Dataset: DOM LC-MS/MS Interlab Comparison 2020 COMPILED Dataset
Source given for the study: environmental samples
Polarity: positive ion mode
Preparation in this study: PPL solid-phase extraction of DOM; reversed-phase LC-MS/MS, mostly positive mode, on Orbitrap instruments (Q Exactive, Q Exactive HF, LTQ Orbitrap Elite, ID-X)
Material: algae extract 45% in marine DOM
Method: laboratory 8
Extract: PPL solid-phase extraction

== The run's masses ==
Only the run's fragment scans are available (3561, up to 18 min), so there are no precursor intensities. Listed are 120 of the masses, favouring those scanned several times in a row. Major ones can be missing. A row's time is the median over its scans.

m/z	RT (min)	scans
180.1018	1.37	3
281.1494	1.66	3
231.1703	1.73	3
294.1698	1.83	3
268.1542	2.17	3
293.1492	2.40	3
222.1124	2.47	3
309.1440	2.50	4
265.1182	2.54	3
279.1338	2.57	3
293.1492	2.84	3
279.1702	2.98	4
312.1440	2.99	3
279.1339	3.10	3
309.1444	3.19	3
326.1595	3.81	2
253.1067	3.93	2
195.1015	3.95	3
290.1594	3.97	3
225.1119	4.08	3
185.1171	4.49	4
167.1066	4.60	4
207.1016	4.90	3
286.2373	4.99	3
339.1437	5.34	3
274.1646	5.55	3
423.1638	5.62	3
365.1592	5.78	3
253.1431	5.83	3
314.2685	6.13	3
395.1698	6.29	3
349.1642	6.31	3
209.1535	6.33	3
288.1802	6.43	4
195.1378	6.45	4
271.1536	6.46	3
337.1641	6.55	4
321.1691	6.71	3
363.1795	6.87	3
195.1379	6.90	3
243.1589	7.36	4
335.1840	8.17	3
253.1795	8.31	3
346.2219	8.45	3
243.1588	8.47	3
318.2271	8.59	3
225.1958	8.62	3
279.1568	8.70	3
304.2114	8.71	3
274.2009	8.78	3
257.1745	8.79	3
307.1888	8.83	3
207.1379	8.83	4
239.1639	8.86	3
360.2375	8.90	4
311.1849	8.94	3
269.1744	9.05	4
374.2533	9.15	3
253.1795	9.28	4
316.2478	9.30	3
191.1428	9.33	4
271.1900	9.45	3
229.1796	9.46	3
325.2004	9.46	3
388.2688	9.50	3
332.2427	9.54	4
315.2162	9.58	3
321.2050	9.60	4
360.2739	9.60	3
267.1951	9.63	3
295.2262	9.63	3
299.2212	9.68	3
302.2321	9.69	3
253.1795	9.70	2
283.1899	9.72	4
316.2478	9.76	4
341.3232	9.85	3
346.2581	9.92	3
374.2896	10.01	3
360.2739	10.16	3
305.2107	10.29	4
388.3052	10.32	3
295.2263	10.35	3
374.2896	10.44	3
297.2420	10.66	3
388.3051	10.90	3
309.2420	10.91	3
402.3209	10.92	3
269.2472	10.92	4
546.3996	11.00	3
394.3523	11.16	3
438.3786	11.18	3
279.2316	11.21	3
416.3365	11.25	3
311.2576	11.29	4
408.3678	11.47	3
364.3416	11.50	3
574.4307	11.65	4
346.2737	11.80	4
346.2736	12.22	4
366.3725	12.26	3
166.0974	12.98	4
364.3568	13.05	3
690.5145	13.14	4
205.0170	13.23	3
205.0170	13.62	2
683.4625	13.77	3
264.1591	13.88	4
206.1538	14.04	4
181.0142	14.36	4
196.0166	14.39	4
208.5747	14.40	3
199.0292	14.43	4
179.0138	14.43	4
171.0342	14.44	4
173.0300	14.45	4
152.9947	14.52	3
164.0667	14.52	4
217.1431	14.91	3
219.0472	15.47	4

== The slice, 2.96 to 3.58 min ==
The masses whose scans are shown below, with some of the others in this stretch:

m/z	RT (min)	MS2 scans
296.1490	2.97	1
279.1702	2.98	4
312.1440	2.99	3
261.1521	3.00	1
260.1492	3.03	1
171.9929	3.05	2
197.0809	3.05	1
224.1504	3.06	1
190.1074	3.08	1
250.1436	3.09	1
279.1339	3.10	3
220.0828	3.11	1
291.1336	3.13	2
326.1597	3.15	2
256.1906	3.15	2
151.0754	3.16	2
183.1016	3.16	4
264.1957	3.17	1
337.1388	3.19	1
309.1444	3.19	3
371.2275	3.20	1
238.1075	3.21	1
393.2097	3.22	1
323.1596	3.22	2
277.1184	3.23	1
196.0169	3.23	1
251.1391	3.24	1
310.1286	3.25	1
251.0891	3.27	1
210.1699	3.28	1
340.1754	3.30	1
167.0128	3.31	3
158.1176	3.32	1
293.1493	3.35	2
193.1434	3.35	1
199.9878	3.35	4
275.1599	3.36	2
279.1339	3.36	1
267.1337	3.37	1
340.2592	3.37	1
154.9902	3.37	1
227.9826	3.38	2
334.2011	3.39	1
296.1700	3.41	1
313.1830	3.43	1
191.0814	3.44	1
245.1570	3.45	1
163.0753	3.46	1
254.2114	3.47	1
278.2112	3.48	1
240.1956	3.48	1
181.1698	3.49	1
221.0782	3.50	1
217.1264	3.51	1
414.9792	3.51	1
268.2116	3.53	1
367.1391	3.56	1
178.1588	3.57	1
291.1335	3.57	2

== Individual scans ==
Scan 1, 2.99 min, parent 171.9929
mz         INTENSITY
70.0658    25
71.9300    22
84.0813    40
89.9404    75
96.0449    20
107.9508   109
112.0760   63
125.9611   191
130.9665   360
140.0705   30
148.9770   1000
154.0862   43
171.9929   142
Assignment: Reads as inorganic or metal-containing ion. Estimated probability 0.80.

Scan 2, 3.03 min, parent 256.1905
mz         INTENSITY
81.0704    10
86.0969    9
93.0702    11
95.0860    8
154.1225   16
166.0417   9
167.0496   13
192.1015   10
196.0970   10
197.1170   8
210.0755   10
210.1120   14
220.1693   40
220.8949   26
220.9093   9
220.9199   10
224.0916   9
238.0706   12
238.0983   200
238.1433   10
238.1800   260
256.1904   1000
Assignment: Best ion formula, uncertain: C14H26NO3+. Estimated probability 0.84.
Annotated peaks:
93.0702 C7H9+
154.1225 C9H16NO+
220.1693 C14H22NO+
238.1800 C14H24NO2+
256.1904 precursor

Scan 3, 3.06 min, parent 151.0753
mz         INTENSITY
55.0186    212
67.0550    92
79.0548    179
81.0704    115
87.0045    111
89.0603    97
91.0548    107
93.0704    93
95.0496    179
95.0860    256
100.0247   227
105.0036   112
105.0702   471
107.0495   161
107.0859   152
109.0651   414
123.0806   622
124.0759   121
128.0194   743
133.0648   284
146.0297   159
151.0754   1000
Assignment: The ion is C9H11O2+. Estimated probability 1.00.
Annotated peaks:
55.0186 C3H3O+
67.0550 C5H7+
79.0548 C6H7+
81.0704 C6H9+
91.0548 C7H7+
93.0704 C7H9+
95.0496 C6H7O+
95.0860 C7H11+
105.0702 C8H9+
107.0495 C7H7O+
107.0859 C8H11+
109.0651 C7H9O+
123.0806 C8H11O+
133.0648 C9H9O+
151.0754 precursor

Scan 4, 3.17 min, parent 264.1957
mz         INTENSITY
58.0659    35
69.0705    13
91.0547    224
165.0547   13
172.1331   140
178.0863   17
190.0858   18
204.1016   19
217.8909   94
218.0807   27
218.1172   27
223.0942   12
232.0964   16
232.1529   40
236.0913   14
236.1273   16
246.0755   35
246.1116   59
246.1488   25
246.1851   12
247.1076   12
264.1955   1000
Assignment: Ion C16H26NO2+, likely [M]+ of C16H26NO2; structure open. Estimated probability 0.70.
Candidates for C16H26NO2 [M]+, with the chance of each:
COC(=O)CCCCC[N+](C)(C)Cc1ccccc1 (in silico), p=0.07
C[N+](C)(CCCCCCC(=O)O)Cc1ccccc1 (in silico), p=0.04
something else, p=0.89
Annotated peaks:
58.0659 C3H8N+
69.0705 C5H9+
91.0547 C7H7+
172.1331 C9H18NO2+
178.0863 C10H12NO2+
246.1851 C16H24NO+
264.1955 precursor

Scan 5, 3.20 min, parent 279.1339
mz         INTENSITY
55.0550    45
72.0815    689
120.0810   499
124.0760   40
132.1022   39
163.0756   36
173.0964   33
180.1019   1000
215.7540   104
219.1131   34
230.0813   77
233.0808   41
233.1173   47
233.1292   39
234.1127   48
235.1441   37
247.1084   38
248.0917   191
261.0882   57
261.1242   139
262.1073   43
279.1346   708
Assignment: Ion C14H19N2O4+, likely [M+H]+ of C14H18N2O4; structure open. Estimated probability 0.85.
Annotated peaks:
55.0550 C4H7+
72.0815 C4H10N+
120.0810 C8H10N+
180.1019 C10H14NO2+
230.0813 C13H12NO3+
233.0808 C13H13O4+
234.1127 C13H16NO3+
248.0917 C13H14NO4+
261.1242 C14H17N2O3+
262.1073 C14H16NO4+
279.1346 precursor

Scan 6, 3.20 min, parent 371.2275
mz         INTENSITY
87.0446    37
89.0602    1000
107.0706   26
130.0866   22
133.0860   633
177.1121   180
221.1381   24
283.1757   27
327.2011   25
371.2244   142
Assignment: [M+H]+ of C16H34O9: Octaethylene glycol, OCCOCCOCCOCCOCCOCCOCCOCCO. Estimated probability 0.92.
Candidates for C16H34O9 [M+H]+, with the chance of each:
Octaethylene glycol, OCCOCCOCCOCCOCCOCCOCCOCCO, p=0.92
something else, p=0.08
Annotated peaks:
89.0602 C4H9O2+ from *CCOCCO
133.0860 C6H13O3+ from *CCOCCOCCO
177.1121 C8H17O4+ from *CCOCCOCCOCCO
371.2244 precursor

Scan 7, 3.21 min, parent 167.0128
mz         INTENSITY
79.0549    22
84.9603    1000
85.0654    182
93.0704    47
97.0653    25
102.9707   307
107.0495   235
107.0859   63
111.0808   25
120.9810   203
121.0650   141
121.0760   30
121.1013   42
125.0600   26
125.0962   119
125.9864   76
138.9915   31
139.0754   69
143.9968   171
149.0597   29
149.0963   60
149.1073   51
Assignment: Reads as inorganic or metal-containing ion. This scan alone may not settle the call. Estimated probability 0.78.

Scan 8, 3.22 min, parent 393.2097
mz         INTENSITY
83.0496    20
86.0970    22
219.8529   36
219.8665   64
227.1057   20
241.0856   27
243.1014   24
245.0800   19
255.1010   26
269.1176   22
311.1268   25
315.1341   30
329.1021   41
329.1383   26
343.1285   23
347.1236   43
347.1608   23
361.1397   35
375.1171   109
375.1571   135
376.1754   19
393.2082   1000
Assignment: Comes out with scan 6, and the two masses fit one molecule, C16H34O9, as [M+H]+ there and [M+Na]+ here. Going by this scan only: Low-mass fragments fit 86.0970 C5H12N+, 83.0496 C5H7O+. Often a marker: 86.0970 (leucine or isoleucine immonium); isomers are possible. Formula: undetermined. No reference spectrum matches.

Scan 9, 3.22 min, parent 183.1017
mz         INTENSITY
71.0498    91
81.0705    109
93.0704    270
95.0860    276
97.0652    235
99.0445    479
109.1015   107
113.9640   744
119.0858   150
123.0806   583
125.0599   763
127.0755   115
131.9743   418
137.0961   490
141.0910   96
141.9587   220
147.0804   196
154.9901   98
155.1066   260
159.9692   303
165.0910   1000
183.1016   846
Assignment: Ion C10H15O3+, likely [M+H]+ of C10H14O3; structure open. Estimated probability 0.84.
Annotated peaks:
71.0498 C4H7O+
81.0705 C6H9+
93.0704 C7H9+
95.0860 C7H11+
97.0652 C6H9O+
99.0445 C5H7O2+
109.1015 C8H13+
119.0858 C9H11+
123.0806 C8H11O+
125.0599 C7H9O2+
127.0755 C7H11O2+
137.0961 C9H13O+
141.0910 C8H13O2+
147.0804 C10H11O+
155.1066 C9H15O2+
165.0910 C10H13O2+
183.1016 precursor

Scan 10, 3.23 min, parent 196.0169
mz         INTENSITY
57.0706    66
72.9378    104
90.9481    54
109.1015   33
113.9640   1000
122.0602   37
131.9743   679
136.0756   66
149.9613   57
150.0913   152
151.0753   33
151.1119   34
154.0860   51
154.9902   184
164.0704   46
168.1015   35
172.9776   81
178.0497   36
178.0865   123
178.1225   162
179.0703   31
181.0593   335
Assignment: Reads as inorganic or metal-containing ion. Estimated probability 0.80.

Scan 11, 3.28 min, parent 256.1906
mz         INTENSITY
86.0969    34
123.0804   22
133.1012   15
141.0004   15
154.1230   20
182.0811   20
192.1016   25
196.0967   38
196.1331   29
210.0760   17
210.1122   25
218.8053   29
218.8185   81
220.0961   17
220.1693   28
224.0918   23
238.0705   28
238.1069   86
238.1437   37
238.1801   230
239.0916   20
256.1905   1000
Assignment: Best ion formula, uncertain: C14H26NO3+.

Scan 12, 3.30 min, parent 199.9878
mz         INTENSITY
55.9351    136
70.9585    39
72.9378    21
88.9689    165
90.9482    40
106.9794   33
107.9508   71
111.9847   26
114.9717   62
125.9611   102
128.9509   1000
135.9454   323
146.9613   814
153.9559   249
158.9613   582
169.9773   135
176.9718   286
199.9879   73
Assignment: Reads as inorganic or metal-containing ion. Estimated probability 0.80.

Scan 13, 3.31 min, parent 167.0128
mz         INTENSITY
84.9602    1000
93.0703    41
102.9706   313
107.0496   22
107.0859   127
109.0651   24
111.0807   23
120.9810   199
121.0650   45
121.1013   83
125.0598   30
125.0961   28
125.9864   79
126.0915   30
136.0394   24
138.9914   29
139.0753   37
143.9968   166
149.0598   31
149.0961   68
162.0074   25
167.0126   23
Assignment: Reads as inorganic or metal-containing ion. Estimated probability 0.80.

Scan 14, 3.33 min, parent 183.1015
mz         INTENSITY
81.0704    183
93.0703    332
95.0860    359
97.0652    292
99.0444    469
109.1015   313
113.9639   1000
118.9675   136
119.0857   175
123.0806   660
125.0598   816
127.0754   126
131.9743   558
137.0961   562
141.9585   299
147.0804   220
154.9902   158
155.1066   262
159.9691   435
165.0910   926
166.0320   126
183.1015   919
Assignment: Ion C10H15O3+, likely [M+H]+ of C10H14O3; structure open. Estimated probability 0.83.
Annotated peaks:
81.0704 C6H9+
93.0703 C7H9+
95.0860 C7H11+
97.0652 C6H9O+
99.0444 C5H7O2+
109.1015 C8H13+
119.0857 C9H11+
123.0806 C8H11O+
125.0598 C7H9O2+
127.0754 C7H11O2+
137.0961 C9H13O+
147.0804 C10H11O+
155.1066 C9H15O2+
165.0910 C10H13O2+
183.1015 precursor

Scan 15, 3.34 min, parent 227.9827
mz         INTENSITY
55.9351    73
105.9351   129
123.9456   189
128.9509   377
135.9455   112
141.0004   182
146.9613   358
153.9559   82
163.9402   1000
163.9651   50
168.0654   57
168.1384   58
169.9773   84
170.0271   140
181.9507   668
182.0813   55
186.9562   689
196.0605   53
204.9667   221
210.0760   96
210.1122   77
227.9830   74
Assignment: Reads as inorganic or metal-containing ion. Estimated probability 0.80.

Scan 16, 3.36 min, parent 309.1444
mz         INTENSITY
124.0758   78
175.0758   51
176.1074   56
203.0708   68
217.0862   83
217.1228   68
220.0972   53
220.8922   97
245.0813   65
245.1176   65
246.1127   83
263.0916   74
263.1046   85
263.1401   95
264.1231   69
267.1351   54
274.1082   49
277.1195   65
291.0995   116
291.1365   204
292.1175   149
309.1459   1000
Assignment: Best ion formula, uncertain: C15H21N2O5+. Estimated probability 0.60.
Annotated peaks:
124.0758 C7H10NO+
175.0758 C11H11O2+
176.1074 C11H14NO+
203.0708 C12H11O3+
217.0862 C13H13O3+
217.1228 C14H17O2+
220.0972 C12H14NO3+
245.0813 C14H13O4+
246.1127 C14H16NO3+
263.0916 C14H15O5+
263.1401 C14H19N2O3+
264.1231 C14H18NO4+
267.1351 C13H19N2O4+
274.1082 C15H16NO4+
277.1195 C14H17N2O4+
292.1175 C15H18NO5+
309.1459 precursor

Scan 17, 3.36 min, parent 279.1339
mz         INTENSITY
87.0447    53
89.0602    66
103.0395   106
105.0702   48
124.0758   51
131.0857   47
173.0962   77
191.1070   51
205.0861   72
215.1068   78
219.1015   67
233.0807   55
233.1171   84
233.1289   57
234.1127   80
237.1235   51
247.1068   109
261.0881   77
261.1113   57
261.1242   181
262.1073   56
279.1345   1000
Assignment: Best ion formula, uncertain: C14H19N2O4+. Estimated probability 0.60.
Annotated peaks:
87.0447 C4H7O2+
103.0395 C4H7O3+
105.0702 C8H9+
124.0758 C7H10NO+
131.0857 C10H11+
173.0962 C12H13O+
191.1070 C12H15O2+
205.0861 C12H13O3+
219.1015 C13H15O3+
233.0807 C13H13O4+
233.1289 C13H17N2O2+
234.1127 C13H16NO3+
237.1235 C12H17N2O3+
261.1242 C14H17N2O3+
262.1073 C14H16NO4+
279.1345 precursor

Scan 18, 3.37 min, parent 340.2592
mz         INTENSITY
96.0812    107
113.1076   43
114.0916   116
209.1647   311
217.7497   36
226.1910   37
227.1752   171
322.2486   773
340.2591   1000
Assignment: Likely O=C1CCCCCNC(=O)CCCCCNC(=O)CCCCCN1 (C18H33N3O3, [M+H]+). Estimated probability 0.75.
Candidates for C18H33N3O3 [M+H]+, with the chance of each:
O=C1CCCCCNC(=O)CCCCCNC(=O)CCCCCN1, p=0.75
something else, p=0.25
Annotated peaks:
96.0812 C6H10N+
113.1076 C6H13N2+
114.0916 C6H12NO+
209.1647 C12H21N2O+
226.1910 C12H24N3O+
227.1752 C12H23N2O2+
322.2486 C18H32N3O2+
340.2591 precursor

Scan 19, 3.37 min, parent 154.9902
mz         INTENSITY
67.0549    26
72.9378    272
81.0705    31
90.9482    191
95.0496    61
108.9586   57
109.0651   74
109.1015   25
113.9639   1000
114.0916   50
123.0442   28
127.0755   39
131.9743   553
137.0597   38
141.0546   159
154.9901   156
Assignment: Reads as inorganic or metal-containing ion. Estimated probability 0.80.

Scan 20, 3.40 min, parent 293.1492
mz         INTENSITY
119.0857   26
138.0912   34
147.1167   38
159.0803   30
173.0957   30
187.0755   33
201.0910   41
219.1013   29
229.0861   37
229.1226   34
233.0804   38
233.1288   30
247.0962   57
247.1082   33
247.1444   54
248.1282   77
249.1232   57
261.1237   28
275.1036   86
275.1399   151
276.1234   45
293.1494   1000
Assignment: Ion C15H21N2O4+, likely [M+H]+ of C15H20N2O4; structure open. Estimated probability 0.83.
Annotated peaks:
119.0857 C9H11+
138.0912 C8H12NO+
147.1167 C11H15+
159.0803 C11H11O+
173.0957 C12H13O+
187.0755 C12H11O2+
201.0910 C13H13O2+
219.1013 C13H15O3+
229.0861 C14H13O3+
233.0804 C13H13O4+
233.1288 C13H17N2O2+
247.0962 C14H15O4+
247.1082 C13H15N2O3+
247.1444 C14H19N2O2+
248.1282 C14H18NO3+
249.1232 C13H17N2O3+
261.1237 C14H17N2O3+
275.1399 C15H19N2O3+
276.1234 C15H18NO4+
293.1494 precursor

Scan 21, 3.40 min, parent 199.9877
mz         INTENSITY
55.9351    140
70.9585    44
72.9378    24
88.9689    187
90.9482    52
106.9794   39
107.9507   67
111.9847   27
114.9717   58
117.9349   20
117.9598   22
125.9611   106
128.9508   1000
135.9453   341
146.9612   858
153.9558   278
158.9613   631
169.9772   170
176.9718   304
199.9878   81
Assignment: Reads as inorganic or metal-containing ion. Estimated probability 0.80.

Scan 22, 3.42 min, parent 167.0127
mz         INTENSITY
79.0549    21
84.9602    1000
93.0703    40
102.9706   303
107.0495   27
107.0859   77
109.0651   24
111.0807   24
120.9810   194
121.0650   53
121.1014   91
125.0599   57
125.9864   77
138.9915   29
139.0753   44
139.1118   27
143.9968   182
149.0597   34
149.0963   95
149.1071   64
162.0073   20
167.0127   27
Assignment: Reads as inorganic or metal-containing ion. Estimated probability 0.80.

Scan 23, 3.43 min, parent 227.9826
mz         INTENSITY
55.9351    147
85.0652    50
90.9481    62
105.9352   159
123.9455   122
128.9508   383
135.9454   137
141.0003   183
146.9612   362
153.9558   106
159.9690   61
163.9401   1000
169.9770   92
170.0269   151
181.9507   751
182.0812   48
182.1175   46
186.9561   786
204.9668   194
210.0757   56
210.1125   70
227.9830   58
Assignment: Reads as inorganic or metal-containing ion. Estimated probability 0.80.

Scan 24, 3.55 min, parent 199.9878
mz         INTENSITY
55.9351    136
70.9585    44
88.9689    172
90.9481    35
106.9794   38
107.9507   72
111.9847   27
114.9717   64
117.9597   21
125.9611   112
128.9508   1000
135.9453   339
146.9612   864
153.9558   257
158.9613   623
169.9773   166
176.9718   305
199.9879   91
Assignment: Reads as inorganic or metal-containing ion. Estimated probability 0.80.

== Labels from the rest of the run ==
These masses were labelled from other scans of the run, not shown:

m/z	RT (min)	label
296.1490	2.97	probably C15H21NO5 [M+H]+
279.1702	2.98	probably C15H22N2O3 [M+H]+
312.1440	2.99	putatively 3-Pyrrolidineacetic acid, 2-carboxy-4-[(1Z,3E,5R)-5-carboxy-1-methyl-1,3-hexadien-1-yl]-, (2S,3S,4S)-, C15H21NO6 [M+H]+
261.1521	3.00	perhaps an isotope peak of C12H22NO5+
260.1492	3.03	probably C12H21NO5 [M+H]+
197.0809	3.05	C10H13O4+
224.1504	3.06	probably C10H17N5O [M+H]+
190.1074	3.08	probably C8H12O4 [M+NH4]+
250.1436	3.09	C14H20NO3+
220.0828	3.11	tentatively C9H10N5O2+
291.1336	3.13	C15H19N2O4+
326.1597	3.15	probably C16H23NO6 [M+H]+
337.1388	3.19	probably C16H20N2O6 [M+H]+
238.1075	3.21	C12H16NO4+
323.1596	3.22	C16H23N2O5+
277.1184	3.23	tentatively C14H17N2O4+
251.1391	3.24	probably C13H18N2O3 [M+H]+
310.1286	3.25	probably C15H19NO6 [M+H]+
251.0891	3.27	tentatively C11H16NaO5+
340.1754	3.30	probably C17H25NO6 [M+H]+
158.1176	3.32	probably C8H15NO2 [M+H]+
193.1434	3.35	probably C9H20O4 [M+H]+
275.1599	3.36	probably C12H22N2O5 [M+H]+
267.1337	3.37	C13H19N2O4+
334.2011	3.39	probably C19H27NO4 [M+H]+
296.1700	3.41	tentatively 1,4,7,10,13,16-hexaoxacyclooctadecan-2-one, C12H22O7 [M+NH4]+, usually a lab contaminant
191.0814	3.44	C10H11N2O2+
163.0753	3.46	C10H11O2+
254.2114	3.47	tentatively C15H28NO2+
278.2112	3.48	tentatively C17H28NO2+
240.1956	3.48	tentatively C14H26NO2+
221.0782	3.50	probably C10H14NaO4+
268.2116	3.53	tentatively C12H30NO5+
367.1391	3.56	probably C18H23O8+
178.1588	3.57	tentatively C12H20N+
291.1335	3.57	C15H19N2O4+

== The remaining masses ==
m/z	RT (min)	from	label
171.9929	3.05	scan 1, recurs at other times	probably an inorganic or metal-containing ion (perhaps background, or a peak's tail)
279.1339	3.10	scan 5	probably C14H18N2O4 [M+H]+
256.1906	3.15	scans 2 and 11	tentatively C14H26NO3+
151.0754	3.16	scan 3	C9H11O2+
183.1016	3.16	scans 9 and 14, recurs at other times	probably C10H14O3 [M+H]+ (perhaps background, or a peak's tail)
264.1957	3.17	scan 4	probably C16H26NO2 [M]+
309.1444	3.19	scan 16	tentatively C15H21N2O5+
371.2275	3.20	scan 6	Octaethylene glycol, C16H34O9 [M+H]+, usually a lab contaminant
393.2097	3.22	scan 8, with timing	probably [M+Na]+ of the molecule that gives 371.2275 (Octaethylene glycol), usually a lab contaminant
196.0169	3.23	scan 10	probably an inorganic or metal-containing ion
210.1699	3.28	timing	probably [M+NH4]+ of the molecule that gives 193.1434 (C9H20O4)
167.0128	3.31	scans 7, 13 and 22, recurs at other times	probably an inorganic or metal-containing ion (perhaps background, or a peak's tail)
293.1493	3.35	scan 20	probably C15H20N2O4 [M+H]+
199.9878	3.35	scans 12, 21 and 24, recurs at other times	probably an inorganic or metal-containing ion (perhaps background, or a peak's tail)
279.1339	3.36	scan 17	tentatively C14H19N2O4+
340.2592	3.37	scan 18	likely O=C1CCCCCNC(=O)CCCCCNC(=O)CCCCCN1, C18H33N3O3 [M+H]+, usually a lab contaminant
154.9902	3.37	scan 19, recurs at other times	probably an inorganic or metal-containing ion (perhaps background, or a peak's tail)
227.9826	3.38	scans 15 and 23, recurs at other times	probably an inorganic or metal-containing ion (perhaps background, or a peak's tail)
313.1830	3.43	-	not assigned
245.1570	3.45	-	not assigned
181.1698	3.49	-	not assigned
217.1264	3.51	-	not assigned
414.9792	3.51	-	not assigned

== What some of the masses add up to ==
- At 3.20 min, 2 masses probably come from one molecule, Octaethylene glycol (C16H34O9), usually a lab contaminant: 371.2275 [M+H]+ and 393.2097 [M+Na]+.
- At 3.35 min, 2 masses probably come from one molecule, C9H20O4: 193.1434 [M+H]+ and 210.1699 [M+NH4]+.